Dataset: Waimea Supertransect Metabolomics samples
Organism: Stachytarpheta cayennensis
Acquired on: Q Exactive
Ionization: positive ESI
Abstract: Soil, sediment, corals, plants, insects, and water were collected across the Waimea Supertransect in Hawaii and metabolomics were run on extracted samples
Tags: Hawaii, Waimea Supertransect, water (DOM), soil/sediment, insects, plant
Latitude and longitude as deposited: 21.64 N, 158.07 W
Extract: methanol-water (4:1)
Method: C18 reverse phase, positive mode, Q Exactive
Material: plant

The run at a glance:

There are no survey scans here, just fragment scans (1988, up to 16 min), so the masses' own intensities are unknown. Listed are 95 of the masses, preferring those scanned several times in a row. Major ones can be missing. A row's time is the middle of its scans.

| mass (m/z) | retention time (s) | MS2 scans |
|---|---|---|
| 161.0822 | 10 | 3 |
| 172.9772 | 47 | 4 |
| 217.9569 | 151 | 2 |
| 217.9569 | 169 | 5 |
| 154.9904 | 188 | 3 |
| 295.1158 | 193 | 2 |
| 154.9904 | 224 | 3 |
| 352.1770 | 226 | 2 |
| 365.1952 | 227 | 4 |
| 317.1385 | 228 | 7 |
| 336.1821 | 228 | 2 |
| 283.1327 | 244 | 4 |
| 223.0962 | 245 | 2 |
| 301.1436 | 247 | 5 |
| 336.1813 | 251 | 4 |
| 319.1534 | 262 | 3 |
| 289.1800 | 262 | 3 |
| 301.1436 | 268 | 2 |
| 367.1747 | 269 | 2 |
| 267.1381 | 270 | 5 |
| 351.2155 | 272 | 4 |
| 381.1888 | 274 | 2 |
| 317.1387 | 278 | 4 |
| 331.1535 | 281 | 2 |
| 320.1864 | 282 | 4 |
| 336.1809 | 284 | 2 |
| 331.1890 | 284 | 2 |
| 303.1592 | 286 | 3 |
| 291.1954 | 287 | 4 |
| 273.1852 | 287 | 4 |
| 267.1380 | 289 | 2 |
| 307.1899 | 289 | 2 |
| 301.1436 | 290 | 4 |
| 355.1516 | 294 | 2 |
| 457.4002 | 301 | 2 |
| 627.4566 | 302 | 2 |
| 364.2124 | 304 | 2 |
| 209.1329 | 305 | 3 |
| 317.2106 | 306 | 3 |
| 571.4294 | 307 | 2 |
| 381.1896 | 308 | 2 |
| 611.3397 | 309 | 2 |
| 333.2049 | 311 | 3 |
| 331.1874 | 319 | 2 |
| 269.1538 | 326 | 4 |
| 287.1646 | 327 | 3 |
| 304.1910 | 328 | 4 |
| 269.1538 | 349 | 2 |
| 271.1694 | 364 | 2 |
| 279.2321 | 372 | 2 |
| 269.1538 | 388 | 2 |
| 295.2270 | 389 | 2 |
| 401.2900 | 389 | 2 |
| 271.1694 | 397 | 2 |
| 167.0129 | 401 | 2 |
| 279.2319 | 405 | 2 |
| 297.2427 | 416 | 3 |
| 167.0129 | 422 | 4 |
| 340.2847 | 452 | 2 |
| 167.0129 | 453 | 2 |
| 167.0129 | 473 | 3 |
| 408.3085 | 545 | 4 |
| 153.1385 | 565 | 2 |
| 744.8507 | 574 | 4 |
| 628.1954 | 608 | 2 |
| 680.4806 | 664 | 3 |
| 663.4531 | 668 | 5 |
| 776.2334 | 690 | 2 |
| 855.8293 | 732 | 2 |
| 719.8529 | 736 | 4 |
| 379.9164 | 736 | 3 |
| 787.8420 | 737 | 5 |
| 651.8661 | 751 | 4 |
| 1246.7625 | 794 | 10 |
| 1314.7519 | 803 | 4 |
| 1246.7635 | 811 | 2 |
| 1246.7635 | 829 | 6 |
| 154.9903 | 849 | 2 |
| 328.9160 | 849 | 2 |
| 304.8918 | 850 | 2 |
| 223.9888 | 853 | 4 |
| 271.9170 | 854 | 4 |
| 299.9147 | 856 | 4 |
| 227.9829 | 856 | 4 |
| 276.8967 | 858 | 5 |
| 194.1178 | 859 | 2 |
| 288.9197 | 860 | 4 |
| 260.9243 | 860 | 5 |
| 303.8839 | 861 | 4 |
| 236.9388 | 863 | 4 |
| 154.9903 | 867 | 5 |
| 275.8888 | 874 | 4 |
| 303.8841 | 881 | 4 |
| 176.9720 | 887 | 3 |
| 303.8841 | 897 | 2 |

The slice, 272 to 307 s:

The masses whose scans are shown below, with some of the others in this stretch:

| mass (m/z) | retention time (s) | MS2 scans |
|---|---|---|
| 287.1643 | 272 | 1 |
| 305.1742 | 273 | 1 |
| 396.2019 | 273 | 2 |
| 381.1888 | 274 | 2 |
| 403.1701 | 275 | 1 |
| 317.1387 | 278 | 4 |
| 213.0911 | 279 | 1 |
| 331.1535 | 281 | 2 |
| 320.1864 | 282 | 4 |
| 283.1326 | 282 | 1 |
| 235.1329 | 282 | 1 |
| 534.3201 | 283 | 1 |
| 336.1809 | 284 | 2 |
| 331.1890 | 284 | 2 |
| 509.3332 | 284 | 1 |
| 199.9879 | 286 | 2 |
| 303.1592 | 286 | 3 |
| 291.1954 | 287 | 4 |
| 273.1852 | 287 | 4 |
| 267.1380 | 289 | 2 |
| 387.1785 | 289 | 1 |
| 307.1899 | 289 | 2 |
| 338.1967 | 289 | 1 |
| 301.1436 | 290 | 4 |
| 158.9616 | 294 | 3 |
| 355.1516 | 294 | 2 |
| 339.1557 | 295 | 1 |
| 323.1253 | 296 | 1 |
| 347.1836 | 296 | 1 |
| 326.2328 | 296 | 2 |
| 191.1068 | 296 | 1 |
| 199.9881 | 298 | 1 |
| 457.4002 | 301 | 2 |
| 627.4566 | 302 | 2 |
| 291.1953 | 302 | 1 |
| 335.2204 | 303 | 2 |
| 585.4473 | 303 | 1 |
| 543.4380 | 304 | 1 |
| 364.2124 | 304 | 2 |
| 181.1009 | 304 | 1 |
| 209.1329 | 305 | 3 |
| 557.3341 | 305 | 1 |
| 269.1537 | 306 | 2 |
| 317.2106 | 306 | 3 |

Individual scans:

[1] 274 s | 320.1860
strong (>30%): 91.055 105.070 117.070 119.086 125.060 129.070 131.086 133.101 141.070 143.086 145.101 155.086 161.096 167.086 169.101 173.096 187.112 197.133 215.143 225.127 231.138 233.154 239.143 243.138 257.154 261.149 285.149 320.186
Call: Ion formula probably C18H26NO4+.
Peak assignments:
  91.055: C7H7+
  105.070: C8H9+
  117.070: C9H9+
  119.086: C9H11+
  125.060: C7H9O2+
  129.070: C10H9+
  131.086: C10H11+
  133.101: C10H13+
  141.070: C11H9+
  143.086: C11H11+
  145.101: C11H13+
  155.086: C12H11+
  161.096: C11H13O+
  167.086: C13H11+
  169.101: C13H13+
  173.096: C12H13O+
  187.112: C13H15O+
  197.133: C15H17+
  215.143: C15H19O+
  225.127: C16H17O+
  231.138: C15H19O2+
  233.154: C15H21O2+
  239.143: C17H19O+
  243.138: C16H19O2+
  257.154: C17H21O2+
  261.149: C16H21O3+
  285.149: C18H21O3+
  320.186: C18H26NO4+ (precursor)

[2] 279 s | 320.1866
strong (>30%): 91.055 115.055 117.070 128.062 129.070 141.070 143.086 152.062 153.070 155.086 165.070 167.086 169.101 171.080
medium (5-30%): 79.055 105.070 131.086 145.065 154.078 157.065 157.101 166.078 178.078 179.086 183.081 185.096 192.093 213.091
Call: Ion formula probably C18H26NO4+.
Peak assignments:
  79.055: C6H7+
  91.055: C7H7+
  105.070: C8H9+
  115.055: C9H7+
  117.070: C9H9+
  128.062: C10H8+•
  129.070: C10H9+
  131.086: C10H11+
  141.070: C11H9+
  143.086: C11H11+
  145.065: C10H9O+
  152.062: C12H8+•
  153.070: C12H9+
  154.078: C12H10+•
  155.086: C12H11+
  157.065: C11H9O+
  157.101: C12H13+
  165.070: C13H9+
  166.078: C13H10+•
  167.086: C13H11+
  169.101: C13H13+
  171.080: C12H11O+
  185.096: C13H13O+
  192.093: C15H12+•

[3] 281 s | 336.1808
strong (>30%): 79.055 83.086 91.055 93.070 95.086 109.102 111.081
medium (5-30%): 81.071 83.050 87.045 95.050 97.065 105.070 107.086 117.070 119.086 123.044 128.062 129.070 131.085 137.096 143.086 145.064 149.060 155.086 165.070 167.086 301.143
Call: Ion C18H26NO5+, likely [M+NH4]+ of C18H22O5; structure open.
Peak assignments:
  79.055: C6H7+
  81.071: C6H9+
  83.050: C5H7O+
  83.086: C6H11+
  87.045: C4H7O2+
  91.055: C7H7+
  93.070: C7H9+
  95.050: C6H7O+
  95.086: C7H11+
  97.065: C6H9O+
  105.070: C8H9+
  107.086: C8H11+
  109.102: C8H13+
  111.081: C7H11O+
  117.070: C9H9+
  119.086: C9H11+
  123.044: C7H7O2+
  129.070: C10H9+
  131.085: C10H11+
  137.096: C9H13O+
  143.086: C11H11+
  145.064: C10H9O+
  149.060: C9H9O2+
  155.086: C12H11+
  165.070: C13H9+
  167.086: C13H11+
  301.143: C18H21O4+

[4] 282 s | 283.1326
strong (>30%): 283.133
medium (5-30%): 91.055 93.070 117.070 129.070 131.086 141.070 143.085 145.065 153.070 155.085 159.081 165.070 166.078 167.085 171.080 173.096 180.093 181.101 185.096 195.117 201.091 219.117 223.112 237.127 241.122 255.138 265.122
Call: The ion is C18H19O3+.
Peak assignments:
  91.055: C7H7+
  93.070: C7H9+
  117.070: C9H9+
  129.070: C10H9+
  131.086: C10H11+
  141.070: C11H9+
  143.085: C11H11+
  145.065: C10H9O+
  153.070: C12H9+
  155.085: C12H11+
  159.081: C11H11O+
  165.070: C13H9+
  166.078: C13H10+•
  167.085: C13H11+
  171.080: C12H11O+
  173.096: C12H13O+
  181.101: C14H13+
  185.096: C13H13O+
  195.117: C15H15+
  201.091: C13H13O2+
  219.117: C17H15+
  223.112: C16H15O+
  237.127: C17H17O+
  241.122: C16H17O2+
  255.138: C17H19O2+
  265.122: C18H17O2+
  283.133: C18H19O3+ (precursor)

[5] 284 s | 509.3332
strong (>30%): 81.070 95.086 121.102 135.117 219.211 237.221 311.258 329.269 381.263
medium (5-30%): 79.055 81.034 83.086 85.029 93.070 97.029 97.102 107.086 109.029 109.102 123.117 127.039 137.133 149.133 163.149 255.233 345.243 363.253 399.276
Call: Ion C25H49O10+, likely [M+H]+ of C25H48O10; structure open.
Peak assignments:
  79.055: C6H7+
  81.034: C5H5O+
  81.070: C6H9+
  83.086: C6H11+
  85.029: C4H5O2+
  93.070: C7H9+
  95.086: C7H11+
  97.029: C5H5O2+
  97.102: C7H13+
  107.086: C8H11+
  109.029: C6H5O2+
  109.102: C8H13+
  121.102: C9H13+
  123.117: C9H15+
  127.039: C6H7O3+
  135.117: C10H15+
  137.133: C10H17+
  149.133: C11H17+
  163.149: C12H19+
  219.211: C16H27+
  237.221: C16H29O+
  255.233: C16H31O2+
  311.258: C19H35O3+
  329.269: C19H37O4+
  345.243: C22H33O3+
  363.253: C22H35O4+
  399.276: C22H39O6+

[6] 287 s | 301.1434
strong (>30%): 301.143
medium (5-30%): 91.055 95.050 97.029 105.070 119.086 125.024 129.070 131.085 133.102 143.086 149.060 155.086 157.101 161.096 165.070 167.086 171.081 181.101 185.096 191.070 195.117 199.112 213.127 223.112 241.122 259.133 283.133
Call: The ion is C18H21O4+.
Peak assignments:
  91.055: C7H7+
  95.050: C6H7O+
  97.029: C5H5O2+
  105.070: C8H9+
  119.086: C9H11+
  125.024: C6H5O3+
  129.070: C10H9+
  131.085: C10H11+
  133.102: C10H13+
  143.086: C11H11+
  149.060: C9H9O2+
  155.086: C12H11+
  157.101: C12H13+
  161.096: C11H13O+
  165.070: C13H9+
  167.086: C13H11+
  171.081: C12H11O+
  181.101: C14H13+
  185.096: C13H13O+
  191.070: C11H11O3+
  195.117: C15H15+
  199.112: C14H15O+
  213.127: C15H17O+
  223.112: C16H15O+
  241.122: C16H17O2+
  259.133: C16H19O3+
  283.133: C18H19O3+
  301.143: C18H21O4+ (precursor)

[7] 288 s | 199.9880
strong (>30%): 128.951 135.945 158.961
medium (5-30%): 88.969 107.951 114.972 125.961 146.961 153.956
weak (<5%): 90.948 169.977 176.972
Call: Reads as inorganic or metal-containing ion.

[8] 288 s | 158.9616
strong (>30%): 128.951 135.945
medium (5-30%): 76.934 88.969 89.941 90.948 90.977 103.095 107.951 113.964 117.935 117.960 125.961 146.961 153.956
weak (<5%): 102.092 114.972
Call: Reads as salt cluster ion.

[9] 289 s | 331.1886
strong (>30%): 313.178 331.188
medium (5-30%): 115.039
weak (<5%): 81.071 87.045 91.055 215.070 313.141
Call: Ion formula probably C18H28NaO4+.
Peak assignments:
  81.071: C6H9+
  87.045: C4H7O2+
  91.055: C7H7+
  115.039: C5H7O3+
  313.178: C18H26NaO3+
  331.188: C18H28NaO4+ (precursor)

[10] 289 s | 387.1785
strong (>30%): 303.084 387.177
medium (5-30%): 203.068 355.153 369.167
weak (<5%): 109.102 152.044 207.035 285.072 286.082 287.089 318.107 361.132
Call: Ion C20H28NaO6+, likely [M+Na]+ of C20H28O6; structure open.
Peak assignments:
  109.102: C8H13+
  203.068: C10H12NaO3+
  287.089: C14H16NaO5+
  303.084: C14H16NaO6+
  318.107: C15H19NaO6+•
  355.153: C19H24NaO5+
  369.167: C20H26NaO5+
  387.177: C20H28NaO6+ (precursor)

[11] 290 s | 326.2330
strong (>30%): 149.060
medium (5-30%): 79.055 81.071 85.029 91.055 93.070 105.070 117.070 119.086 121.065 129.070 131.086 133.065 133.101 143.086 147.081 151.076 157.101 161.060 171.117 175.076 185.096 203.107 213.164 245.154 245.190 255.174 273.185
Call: Ion C18H32NO4+, likely [M+NH4]+ of C18H28O4; structure open.
Peak assignments:
  79.055: C6H7+
  81.071: C6H9+
  85.029: C4H5O2+
  91.055: C7H7+
  93.070: C7H9+
  105.070: C8H9+
  117.070: C9H9+
  119.086: C9H11+
  121.065: C8H9O+
  129.070: C10H9+
  131.086: C10H11+
  133.065: C9H9O+
  133.101: C10H13+
  143.086: C11H11+
  147.081: C10H11O+
  149.060: C9H9O2+
  151.076: C9H11O2+
  157.101: C12H13+
  161.060: C10H9O2+
  171.117: C13H15+
  175.076: C11H11O2+
  213.164: C16H21+
  245.154: C16H21O2+
  245.190: C17H25O+
  255.174: C18H23O+
  273.185: C18H25O2+

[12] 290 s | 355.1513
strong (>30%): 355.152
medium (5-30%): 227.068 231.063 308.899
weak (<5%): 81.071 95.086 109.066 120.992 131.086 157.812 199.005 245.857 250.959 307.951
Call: Ion formula probably C19H24NaO5+.
Peak assignments:
  81.071: C6H9+
  95.086: C7H11+
  109.066: C7H9O+
  131.086: C10H11+
  227.068: C12H12NaO3+
  231.063: C11H12NaO4+
  355.152: C19H24NaO5+ (precursor)

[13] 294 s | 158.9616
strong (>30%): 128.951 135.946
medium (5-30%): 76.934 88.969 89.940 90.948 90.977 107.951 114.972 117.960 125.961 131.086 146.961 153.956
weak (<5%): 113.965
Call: Reads as salt cluster ion.

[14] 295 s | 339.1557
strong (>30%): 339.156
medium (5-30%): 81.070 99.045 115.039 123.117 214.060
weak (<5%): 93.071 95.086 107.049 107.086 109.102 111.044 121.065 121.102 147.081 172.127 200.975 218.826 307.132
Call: Ion formula probably C19H24NaO4+. Another ion of the same compound would help confirm this.
Peak assignments:
  81.070: C6H9+
  93.071: C7H9+
  95.086: C7H11+
  99.045: C5H7O2+
  107.049: C7H7O+
  107.086: C8H11+
  109.102: C8H13+
  111.044: C6H7O2+
  115.039: C5H7O3+
  121.065: C8H9O+
  121.102: C9H13+
  123.117: C9H15+
  147.081: C10H11O+
  214.060: C11H11NaO3+•
  307.132: C18H20NaO3+
  339.156: C19H24NaO4+ (precursor)

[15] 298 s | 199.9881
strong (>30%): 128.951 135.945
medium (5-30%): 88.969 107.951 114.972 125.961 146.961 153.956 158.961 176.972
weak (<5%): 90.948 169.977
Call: Reads as inorganic or metal-containing ion.

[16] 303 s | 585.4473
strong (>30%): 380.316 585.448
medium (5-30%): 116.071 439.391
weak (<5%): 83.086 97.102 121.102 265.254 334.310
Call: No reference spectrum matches. Ranked ion formulas (unconfirmed): C32H61N2O7+ 0.18. Neutral losses: C6H10O4 to 439.391. Fragments with one fitting formula: 116.071 C5H10NO2+, 83.086 C6H11+.

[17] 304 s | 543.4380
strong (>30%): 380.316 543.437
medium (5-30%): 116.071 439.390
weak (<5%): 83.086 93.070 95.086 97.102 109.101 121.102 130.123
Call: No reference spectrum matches. Ranked ion formulas (unconfirmed): C30H59N2O6+ 0.43. Fragments with one fitting formula: 121.102 C9H13+, 116.071 C5H10NO2+, 95.086 C7H11+, 83.086 C6H11+.

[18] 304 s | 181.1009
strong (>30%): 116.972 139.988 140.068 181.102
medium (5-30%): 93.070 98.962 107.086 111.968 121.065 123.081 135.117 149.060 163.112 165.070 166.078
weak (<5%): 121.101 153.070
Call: Ion formula probably C14H13+. Possibly formed in the source. Some main peaks are unassigned, so the spectrum may be mixed.

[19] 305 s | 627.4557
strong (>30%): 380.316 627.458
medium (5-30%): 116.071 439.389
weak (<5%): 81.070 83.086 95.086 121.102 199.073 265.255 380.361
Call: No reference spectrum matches. Ranked ion formulas (unconfirmed): C34H63N2O8+ 0.11. Fragments with one fitting formula: 121.102 C9H13+, 116.071 C5H10NO2+, 95.086 C7H11+, 83.086 C6H11+, 81.070 C6H9+.

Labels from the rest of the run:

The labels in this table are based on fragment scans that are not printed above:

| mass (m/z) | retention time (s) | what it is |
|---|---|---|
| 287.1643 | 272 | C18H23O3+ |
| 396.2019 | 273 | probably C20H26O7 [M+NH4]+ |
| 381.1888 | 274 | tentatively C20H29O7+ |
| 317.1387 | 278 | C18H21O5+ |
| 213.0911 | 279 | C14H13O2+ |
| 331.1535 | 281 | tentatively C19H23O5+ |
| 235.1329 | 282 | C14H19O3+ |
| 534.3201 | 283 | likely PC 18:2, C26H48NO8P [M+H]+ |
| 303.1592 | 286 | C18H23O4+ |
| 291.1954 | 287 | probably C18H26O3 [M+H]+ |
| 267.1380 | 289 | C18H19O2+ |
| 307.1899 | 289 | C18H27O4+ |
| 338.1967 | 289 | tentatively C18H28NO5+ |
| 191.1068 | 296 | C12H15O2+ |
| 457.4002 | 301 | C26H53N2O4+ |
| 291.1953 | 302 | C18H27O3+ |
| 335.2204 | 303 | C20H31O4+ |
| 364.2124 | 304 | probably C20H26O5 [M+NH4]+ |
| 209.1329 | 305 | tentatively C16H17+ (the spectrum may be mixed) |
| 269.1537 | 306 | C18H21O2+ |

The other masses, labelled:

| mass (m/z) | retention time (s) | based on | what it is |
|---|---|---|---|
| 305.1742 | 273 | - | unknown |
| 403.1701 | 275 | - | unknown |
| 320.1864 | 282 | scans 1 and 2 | tentatively C18H26NO4+ |
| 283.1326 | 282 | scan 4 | C18H19O3+ |
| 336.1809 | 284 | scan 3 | probably C18H22O5 [M+NH4]+ |
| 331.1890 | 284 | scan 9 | tentatively C18H28NaO4+ |
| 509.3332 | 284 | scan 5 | probably C25H48O10 [M+H]+ |
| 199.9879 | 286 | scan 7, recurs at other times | probably an inorganic or metal-containing ion (perhaps background, or a peak's tail) |
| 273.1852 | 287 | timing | probably [M+H-H2O]+ of the molecule that gives 291.1954 (C18H26O3) |
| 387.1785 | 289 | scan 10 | probably C20H28O6 [M+Na]+ |
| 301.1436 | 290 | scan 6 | C18H21O4+ |
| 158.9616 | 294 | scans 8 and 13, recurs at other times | probably a salt cluster ion (perhaps background, or a peak's tail) |
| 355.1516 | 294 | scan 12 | tentatively C19H24NaO5+ |
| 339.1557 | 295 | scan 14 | tentatively C19H24NaO4+ |
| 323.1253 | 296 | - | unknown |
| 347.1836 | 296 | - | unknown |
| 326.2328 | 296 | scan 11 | probably C18H28O4 [M+NH4]+ |
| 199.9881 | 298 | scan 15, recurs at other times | probably an inorganic or metal-containing ion (perhaps background, or a peak's tail) |
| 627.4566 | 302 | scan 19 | unknown |
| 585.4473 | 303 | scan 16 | unknown |
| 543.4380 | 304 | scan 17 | unknown |
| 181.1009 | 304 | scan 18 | tentatively C14H13+ (the spectrum may be mixed) |
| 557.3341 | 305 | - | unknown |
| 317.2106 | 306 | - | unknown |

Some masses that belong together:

- At 287 s, 2 masses probably come from one molecule, C18H26O3: 291.1954 [M+H]+ and 273.1852 [M+H-H2O]+.